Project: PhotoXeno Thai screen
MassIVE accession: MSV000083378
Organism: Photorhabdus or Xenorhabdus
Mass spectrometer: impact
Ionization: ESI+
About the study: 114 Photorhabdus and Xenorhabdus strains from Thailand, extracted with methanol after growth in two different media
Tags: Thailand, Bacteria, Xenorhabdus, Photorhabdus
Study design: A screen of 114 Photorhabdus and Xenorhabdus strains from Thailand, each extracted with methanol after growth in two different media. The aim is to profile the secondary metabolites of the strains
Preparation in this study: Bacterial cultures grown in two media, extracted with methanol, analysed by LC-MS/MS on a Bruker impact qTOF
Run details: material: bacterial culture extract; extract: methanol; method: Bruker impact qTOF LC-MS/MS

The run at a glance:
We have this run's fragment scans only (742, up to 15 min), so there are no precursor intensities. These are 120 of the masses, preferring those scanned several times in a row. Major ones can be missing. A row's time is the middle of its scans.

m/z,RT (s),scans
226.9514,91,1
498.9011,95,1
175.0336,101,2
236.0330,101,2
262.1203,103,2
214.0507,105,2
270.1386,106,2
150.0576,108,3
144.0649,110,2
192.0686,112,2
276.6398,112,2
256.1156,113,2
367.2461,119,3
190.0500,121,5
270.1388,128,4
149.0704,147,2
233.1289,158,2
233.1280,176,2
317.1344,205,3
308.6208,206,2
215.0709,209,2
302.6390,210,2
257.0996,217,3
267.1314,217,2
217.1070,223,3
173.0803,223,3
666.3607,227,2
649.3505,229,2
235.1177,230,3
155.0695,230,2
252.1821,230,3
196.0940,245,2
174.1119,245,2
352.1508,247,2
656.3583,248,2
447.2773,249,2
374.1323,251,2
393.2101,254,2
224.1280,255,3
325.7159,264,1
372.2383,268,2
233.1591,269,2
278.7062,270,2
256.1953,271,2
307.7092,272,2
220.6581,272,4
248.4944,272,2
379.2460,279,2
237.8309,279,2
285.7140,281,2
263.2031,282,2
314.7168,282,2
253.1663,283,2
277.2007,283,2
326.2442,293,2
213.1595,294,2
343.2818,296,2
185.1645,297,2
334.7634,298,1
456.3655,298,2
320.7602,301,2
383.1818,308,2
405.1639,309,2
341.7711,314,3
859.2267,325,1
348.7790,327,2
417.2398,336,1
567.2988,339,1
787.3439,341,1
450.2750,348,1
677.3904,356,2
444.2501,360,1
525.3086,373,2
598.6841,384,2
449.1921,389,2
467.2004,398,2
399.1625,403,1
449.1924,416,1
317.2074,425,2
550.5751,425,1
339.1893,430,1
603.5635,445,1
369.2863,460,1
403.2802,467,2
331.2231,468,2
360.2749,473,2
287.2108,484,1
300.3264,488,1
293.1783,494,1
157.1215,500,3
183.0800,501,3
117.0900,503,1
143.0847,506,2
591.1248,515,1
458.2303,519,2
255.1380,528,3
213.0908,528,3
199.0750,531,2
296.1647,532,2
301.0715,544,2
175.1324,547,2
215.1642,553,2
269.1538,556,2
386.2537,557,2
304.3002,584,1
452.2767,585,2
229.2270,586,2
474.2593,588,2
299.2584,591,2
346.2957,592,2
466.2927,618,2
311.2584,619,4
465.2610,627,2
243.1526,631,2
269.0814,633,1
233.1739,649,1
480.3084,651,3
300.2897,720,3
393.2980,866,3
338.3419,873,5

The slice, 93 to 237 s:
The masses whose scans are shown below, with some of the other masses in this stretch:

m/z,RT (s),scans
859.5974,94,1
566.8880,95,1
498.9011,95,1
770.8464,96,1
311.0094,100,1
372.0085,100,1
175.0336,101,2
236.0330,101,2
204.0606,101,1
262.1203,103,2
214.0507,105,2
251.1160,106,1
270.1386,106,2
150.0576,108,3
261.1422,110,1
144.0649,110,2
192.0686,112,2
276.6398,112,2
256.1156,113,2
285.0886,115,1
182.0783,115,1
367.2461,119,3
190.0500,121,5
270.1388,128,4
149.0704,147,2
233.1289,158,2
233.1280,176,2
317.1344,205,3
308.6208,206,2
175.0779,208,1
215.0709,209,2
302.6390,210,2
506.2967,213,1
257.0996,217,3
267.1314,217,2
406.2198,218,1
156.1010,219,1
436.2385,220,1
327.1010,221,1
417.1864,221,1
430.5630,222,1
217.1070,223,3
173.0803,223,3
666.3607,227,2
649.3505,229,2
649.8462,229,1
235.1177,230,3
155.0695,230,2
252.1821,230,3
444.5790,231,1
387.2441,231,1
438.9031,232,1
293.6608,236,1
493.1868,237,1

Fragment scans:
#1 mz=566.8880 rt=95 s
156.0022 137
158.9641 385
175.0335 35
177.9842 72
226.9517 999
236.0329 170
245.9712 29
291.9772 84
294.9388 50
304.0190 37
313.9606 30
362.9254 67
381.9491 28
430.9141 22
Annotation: Reads as salt cluster ion. Confidence 0.86.

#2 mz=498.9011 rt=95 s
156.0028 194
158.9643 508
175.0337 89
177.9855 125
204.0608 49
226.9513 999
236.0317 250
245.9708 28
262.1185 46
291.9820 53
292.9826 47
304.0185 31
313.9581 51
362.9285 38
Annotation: Reads as salt cluster ion. This scan alone may not settle the call. Confidence 0.67.

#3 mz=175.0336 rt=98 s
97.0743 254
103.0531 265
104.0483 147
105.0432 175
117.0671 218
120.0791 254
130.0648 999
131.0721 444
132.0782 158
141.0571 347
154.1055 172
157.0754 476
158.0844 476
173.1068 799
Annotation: Formula: undetermined. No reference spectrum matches.

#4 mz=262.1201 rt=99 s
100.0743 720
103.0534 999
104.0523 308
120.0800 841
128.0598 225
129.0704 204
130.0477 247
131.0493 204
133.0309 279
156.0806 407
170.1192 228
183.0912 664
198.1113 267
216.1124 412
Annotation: Candidate ion formulas, none certain: C10H20N3O3S+, score 0.29. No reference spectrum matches.

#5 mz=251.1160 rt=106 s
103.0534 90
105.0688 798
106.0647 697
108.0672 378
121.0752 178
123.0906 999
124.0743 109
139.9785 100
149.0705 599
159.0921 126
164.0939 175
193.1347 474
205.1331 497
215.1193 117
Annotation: Candidate ion formulas, none certain: C16H15N2O+, score 0.74. The first would be C16H14N2O as [M+H]+. If C16H15N2O+: fragments: 106.0647 C7H8N+, 105.0688 C8H9+. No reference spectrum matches.

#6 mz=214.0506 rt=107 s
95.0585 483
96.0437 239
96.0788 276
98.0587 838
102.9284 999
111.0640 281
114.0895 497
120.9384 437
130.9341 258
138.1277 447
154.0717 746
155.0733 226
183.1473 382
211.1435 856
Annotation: Ion formula probably C7H13NNaO3S+. This ion alone may not settle the call. Some main peaks are unassigned, so the spectrum may be mixed.

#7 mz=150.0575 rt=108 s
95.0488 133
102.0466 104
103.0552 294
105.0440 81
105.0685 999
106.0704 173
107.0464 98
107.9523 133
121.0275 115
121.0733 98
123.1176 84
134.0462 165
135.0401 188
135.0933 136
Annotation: Formula: undetermined. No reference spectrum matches.

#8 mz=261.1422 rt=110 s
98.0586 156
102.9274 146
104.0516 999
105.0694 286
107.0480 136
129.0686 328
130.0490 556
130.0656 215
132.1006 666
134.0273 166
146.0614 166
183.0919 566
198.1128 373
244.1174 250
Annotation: Mass differences fit NH3 to 244.1174, C5H7NO3 to 132.1006. Formula: undetermined. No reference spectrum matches.

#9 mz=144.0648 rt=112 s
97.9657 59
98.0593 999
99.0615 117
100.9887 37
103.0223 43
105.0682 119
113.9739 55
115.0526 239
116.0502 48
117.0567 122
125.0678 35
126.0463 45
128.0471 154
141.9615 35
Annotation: Mass differences fit CH2O2 to 98.0593. Ion formula probably C6H10NO3+. May be an in-source fragment. Confidence 0.88.

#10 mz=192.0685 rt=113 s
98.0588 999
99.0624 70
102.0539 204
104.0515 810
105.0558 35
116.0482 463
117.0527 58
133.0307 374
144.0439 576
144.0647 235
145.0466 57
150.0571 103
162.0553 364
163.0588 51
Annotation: Mass differences fit C2H2O to 150.0571, CH4S to 144.0647. Fragments: 144.0647 C6H10NO3+, 133.0307 C5H9O2S+, 104.0515 C4H10NS+, 98.0588 C5H8NO+. [M+H]+ of C7H13NO3S, probably N-acetyl-dl-methionine, CSCCC(NC(C)=O)C(=O)O. Confidence 0.81.
Possible structures for C7H13NO3S [M+H]+ (probability): N-acetyl-dl-methionine, CSCCC(NC(C)=O)C(=O)O: 0.81; none of these: 0.19

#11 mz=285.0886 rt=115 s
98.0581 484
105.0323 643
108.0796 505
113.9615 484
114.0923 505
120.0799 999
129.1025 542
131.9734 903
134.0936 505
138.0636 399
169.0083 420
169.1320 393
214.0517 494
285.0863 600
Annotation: By mass alone: 114.0923 C6H12NO+. Candidate ion formulas, none certain: C12H17N2O4S+, score 0.18. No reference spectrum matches.

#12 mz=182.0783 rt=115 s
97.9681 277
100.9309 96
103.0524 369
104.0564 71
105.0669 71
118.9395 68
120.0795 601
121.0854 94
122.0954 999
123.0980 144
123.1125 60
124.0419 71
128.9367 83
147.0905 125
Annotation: Candidate ion formulas, none certain: C9H12NO3+, score 0.19. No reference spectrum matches.

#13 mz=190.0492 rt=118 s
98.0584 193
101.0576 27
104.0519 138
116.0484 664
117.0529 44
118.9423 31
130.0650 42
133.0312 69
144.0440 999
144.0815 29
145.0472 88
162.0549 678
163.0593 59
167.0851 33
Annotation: Mass differences fit CO to 162.0549, CH2O2 to 144.0440, C2H2O3 to 116.0484. Assigned product ions: 162.0549 C9H8NO2+, 144.0440 C9H6NO+. [M+H]+ of C10H7NO3, probably Kynurenic acid, O=C(O)c1cc(=O)c2ccccc2[nH]1. Confidence 0.75. Class: Quinolines and derivatives.
Possible structures for C10H7NO3 [M+H]+ (probability): Kynurenic acid, O=C(O)c1cc(=O)c2ccccc2[nH]1: 0.75; 8-hydroxy-2-quinolinecarboxylic acid, O=C(O)c1ccc2cccc(O)c2n1: 0.05; none of these: 0.20

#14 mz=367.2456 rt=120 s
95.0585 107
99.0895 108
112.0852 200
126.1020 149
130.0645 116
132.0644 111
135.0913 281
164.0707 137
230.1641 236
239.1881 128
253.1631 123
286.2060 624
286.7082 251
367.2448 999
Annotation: By mass alone: 132.0644 C5H10NO3+, 99.0895 C5H11N2+. Formula: undetermined. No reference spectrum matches.

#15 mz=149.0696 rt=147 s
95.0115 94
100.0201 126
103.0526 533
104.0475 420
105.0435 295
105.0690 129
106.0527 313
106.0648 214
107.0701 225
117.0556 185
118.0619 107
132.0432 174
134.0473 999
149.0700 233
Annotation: Assigned product ions: 106.0648 C7H8N+, 105.0435 C6H5N2+, 104.0475 C7H6N+. Likely formula C8H8N2O ([M+H]+, ion C8H9N2O+). Confidence 0.93.

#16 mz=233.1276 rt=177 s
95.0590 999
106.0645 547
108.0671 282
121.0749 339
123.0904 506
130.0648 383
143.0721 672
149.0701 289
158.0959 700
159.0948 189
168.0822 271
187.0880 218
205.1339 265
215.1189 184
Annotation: Mass differences fit H2O to 215.1189, CO to 205.1339, C2H6O to 187.0880, C2H5NO2 to 158.0959. Fragments: 158.0959 C11H12N+, 95.0590 C5H7N2+. Likely formula C13H16N2O2 ([M+H]+, ion C13H17N2O2+). Confidence 0.75.
Possible structures for C13H16N2O2 [M+H]+ (probability): 1-(3-amino-2-methylphenyl)azepane-2,7-dione, Cc1c(N)cccc1N1C(=O)CCCCC1=O: 0.07; 1-(5-amino-2-methylphenyl)azepane-2,7-dione, Cc1ccc(N)cc1N1C(=O)CCCCC1=O: 0.04; none of these: 0.89

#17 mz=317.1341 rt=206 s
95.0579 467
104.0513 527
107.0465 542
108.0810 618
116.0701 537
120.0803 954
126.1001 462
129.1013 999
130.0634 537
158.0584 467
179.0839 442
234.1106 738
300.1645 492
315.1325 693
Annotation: By mass alone: 116.0701 C5H10NO2+, 108.0810 C7H10N+. Formula: undetermined. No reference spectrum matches.

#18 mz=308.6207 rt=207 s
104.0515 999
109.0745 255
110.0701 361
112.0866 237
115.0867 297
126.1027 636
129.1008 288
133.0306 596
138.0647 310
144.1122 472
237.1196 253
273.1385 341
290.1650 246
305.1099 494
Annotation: Formula: undetermined. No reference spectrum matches.

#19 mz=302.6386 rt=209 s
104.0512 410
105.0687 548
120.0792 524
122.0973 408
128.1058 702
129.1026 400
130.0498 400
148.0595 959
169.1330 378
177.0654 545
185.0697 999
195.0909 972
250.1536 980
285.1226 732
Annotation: Formula: undetermined. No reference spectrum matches.

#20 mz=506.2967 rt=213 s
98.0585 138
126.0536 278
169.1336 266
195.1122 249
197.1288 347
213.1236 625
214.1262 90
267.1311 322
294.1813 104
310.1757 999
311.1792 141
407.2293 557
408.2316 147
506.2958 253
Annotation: Assigned product ions: 213.1236 C10H17N2O3+, 197.1288 C10H17N2O2+, 169.1336 C9H17N2O+, 126.0536 C6H8NO2+. Likely formula C25H39N5O6 ([M+H]+, ion C25H40N5O6+). Confidence 0.97.
Possible structures for C25H39N5O6 [M+H]+ (probability): CC(C)C(N)C(=O)N1CCCC1C(=O)N1CCCC1C(=O)N1CCCC1C(=O)N1CCCC1C(=O)O (in silico): 0.20; none of these: 0.80

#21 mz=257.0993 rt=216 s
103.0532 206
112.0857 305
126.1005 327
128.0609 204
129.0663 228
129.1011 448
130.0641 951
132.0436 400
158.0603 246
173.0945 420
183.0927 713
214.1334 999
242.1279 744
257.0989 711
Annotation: Formula: undetermined. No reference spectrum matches.

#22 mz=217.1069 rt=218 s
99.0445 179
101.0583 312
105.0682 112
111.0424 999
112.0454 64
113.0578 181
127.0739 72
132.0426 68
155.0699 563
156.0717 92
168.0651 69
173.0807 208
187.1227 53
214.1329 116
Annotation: Assigned ions: 155.0699 C8H11O3+, 111.0424 C6H7O2+, 101.0583 C5H9O2+. [M+H]+ of C10H16O5; a weak lead is Lactone G (AA-DEG), O=C1CCCCC(=O)OCCOCCO1 or something close to it. Confidence 0.52.
Possible structures (probability): Lactone G (AA-DEG), O=C1CCCCC(=O)OCCOCCO1 as [M+H]+: 0.27; bis(2-hydroxyethyl) hexanedioate, O=C(CCCCC(=O)OCCO)OCCO as [M+H-H2O]+: 0.21; none of these: 0.52

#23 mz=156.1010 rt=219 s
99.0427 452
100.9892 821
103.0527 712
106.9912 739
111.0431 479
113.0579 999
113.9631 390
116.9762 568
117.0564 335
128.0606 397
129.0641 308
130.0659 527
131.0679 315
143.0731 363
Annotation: Mass differences fit C2H7N to 111.0431. Fragment formulas: 113.0579 C6H9O2+, 103.0527 C8H7+. Ion formula probably C8H14NO2+. Some main peaks are unassigned, so the spectrum may be mixed.

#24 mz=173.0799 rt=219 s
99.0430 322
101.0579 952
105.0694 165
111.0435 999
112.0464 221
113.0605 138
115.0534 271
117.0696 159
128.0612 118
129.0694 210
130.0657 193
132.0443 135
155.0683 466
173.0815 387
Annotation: Fragment formulas: 155.0683 C8H11O3+, 111.0435 C6H7O2+, 101.0579 C5H9O2+, 99.0430 C5H7O2+. Ion formula C8H13O4+; adduct and structure open. Confidence 0.99.

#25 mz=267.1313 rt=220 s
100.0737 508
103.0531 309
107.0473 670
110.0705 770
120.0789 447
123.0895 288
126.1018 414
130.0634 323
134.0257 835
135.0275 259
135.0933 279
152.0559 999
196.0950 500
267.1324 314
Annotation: Formula: undetermined. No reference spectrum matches.

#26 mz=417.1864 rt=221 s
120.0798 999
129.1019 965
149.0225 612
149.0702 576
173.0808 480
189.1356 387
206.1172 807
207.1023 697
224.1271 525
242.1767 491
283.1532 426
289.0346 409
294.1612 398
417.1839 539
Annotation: Ion formula probably C18H29N2O9+. This scan alone may not settle the call. Confidence 0.72.

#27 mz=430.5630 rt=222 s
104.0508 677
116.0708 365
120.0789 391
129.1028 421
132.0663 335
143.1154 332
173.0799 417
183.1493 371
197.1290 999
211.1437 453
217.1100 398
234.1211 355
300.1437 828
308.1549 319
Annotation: By mass alone: 116.0708 C5H10NO2+. Formula: undetermined. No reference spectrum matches.

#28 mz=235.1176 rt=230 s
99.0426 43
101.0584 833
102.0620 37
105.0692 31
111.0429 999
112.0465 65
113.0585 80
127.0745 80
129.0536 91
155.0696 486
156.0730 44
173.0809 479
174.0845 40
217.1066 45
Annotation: Ion formula probably C9H16N4NaO2+. This ion alone may not settle the call. Confidence 0.54.

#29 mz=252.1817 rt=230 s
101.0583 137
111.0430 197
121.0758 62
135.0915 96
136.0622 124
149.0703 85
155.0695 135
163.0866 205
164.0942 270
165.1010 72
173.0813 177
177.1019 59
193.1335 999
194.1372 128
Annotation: Likely formula C12H21N5O ([M+H]+, ion C12H22N5O+). This scan alone may not settle the call. Confidence 0.73.
Possible structures for C12H21N5O [M+H]+ (probability): CC(C)C1C(=O)C(CCCNC(=N)N)=NC=C1N: 0.15; CCC(C)c1ncc(CCCNC(=N)N)[nH]c1=O (in silico): 0.06; Arglecin, CC(C)Cc1ncc(CCCNC(=N)N)[nH]c1=O: 0.05; none of these: 0.74

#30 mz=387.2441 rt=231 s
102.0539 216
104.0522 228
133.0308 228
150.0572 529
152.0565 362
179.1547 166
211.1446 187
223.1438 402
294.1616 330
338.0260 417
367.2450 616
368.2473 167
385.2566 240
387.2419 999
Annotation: By mass alone: 102.0539 C4H8NO2+. Formula: undetermined. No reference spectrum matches.

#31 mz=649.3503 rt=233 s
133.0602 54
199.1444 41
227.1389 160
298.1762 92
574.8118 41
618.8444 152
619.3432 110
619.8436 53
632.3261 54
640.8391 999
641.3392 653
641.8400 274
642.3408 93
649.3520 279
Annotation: Mass differences fit CH2O to 619.3432. Ion formula probably C29H50N6NaO9+. This ion alone may not settle the call. Some main peaks are unassigned, so the spectrum may be mixed.

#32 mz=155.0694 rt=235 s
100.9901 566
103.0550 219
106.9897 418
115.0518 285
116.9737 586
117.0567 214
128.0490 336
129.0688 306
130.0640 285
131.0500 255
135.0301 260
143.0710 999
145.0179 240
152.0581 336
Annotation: Ion formula probably C8H11O3+. Some main peaks are unassigned, so the spectrum may be mixed.

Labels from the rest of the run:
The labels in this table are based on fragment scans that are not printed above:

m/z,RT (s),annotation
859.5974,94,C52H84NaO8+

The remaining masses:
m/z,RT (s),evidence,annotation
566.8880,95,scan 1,probably a salt cluster ion
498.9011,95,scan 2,probably a salt cluster ion
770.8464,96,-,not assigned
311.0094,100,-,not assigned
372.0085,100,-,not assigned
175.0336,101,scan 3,not assigned
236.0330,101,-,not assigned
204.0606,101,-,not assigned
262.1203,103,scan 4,not assigned
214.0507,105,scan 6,tentatively C7H13NNaO3S+ (the spectrum may be mixed)
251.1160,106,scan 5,not assigned
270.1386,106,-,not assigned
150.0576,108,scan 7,not assigned
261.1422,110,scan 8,not assigned
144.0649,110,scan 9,tentatively C6H10NO3+
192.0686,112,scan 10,"likely N-acetyl-dl-methionine, C7H13NO3S [M+H]+"
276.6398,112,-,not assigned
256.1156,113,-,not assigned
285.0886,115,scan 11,not assigned
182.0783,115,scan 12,not assigned
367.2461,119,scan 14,not assigned
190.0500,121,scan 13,"likely Kynurenic acid, C10H7NO3 [M+H]+"
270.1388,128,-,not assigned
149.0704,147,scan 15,probably C8H8N2O [M+H]+
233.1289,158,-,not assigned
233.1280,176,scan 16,probably C13H16N2O2 [M+H]+
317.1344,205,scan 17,not assigned
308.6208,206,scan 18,not assigned
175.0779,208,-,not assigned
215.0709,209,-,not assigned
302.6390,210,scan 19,not assigned
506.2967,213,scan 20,probably C25H39N5O6 [M+H]+
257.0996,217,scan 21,not assigned
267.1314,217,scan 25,not assigned
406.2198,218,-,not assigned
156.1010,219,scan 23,tentatively C8H14NO2+ (the spectrum may be mixed)
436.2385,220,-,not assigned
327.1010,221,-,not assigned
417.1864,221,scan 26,tentatively C18H29N2O9+
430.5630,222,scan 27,not assigned
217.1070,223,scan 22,"tentatively Lactone G (AA-DEG) or an isomer, C10H16O5 [M+H]+, usually a lab contaminant"
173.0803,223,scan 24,C8H13O4+
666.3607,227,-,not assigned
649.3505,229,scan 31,tentatively C29H50N6NaO9+ (the spectrum may be mixed)
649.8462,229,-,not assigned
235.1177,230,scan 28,tentatively C9H16N4NaO2+
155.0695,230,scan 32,tentatively C8H11O3+ (the spectrum may be mixed)
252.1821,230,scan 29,probably C12H21N5O [M+H]+
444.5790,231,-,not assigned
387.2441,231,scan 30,not assigned
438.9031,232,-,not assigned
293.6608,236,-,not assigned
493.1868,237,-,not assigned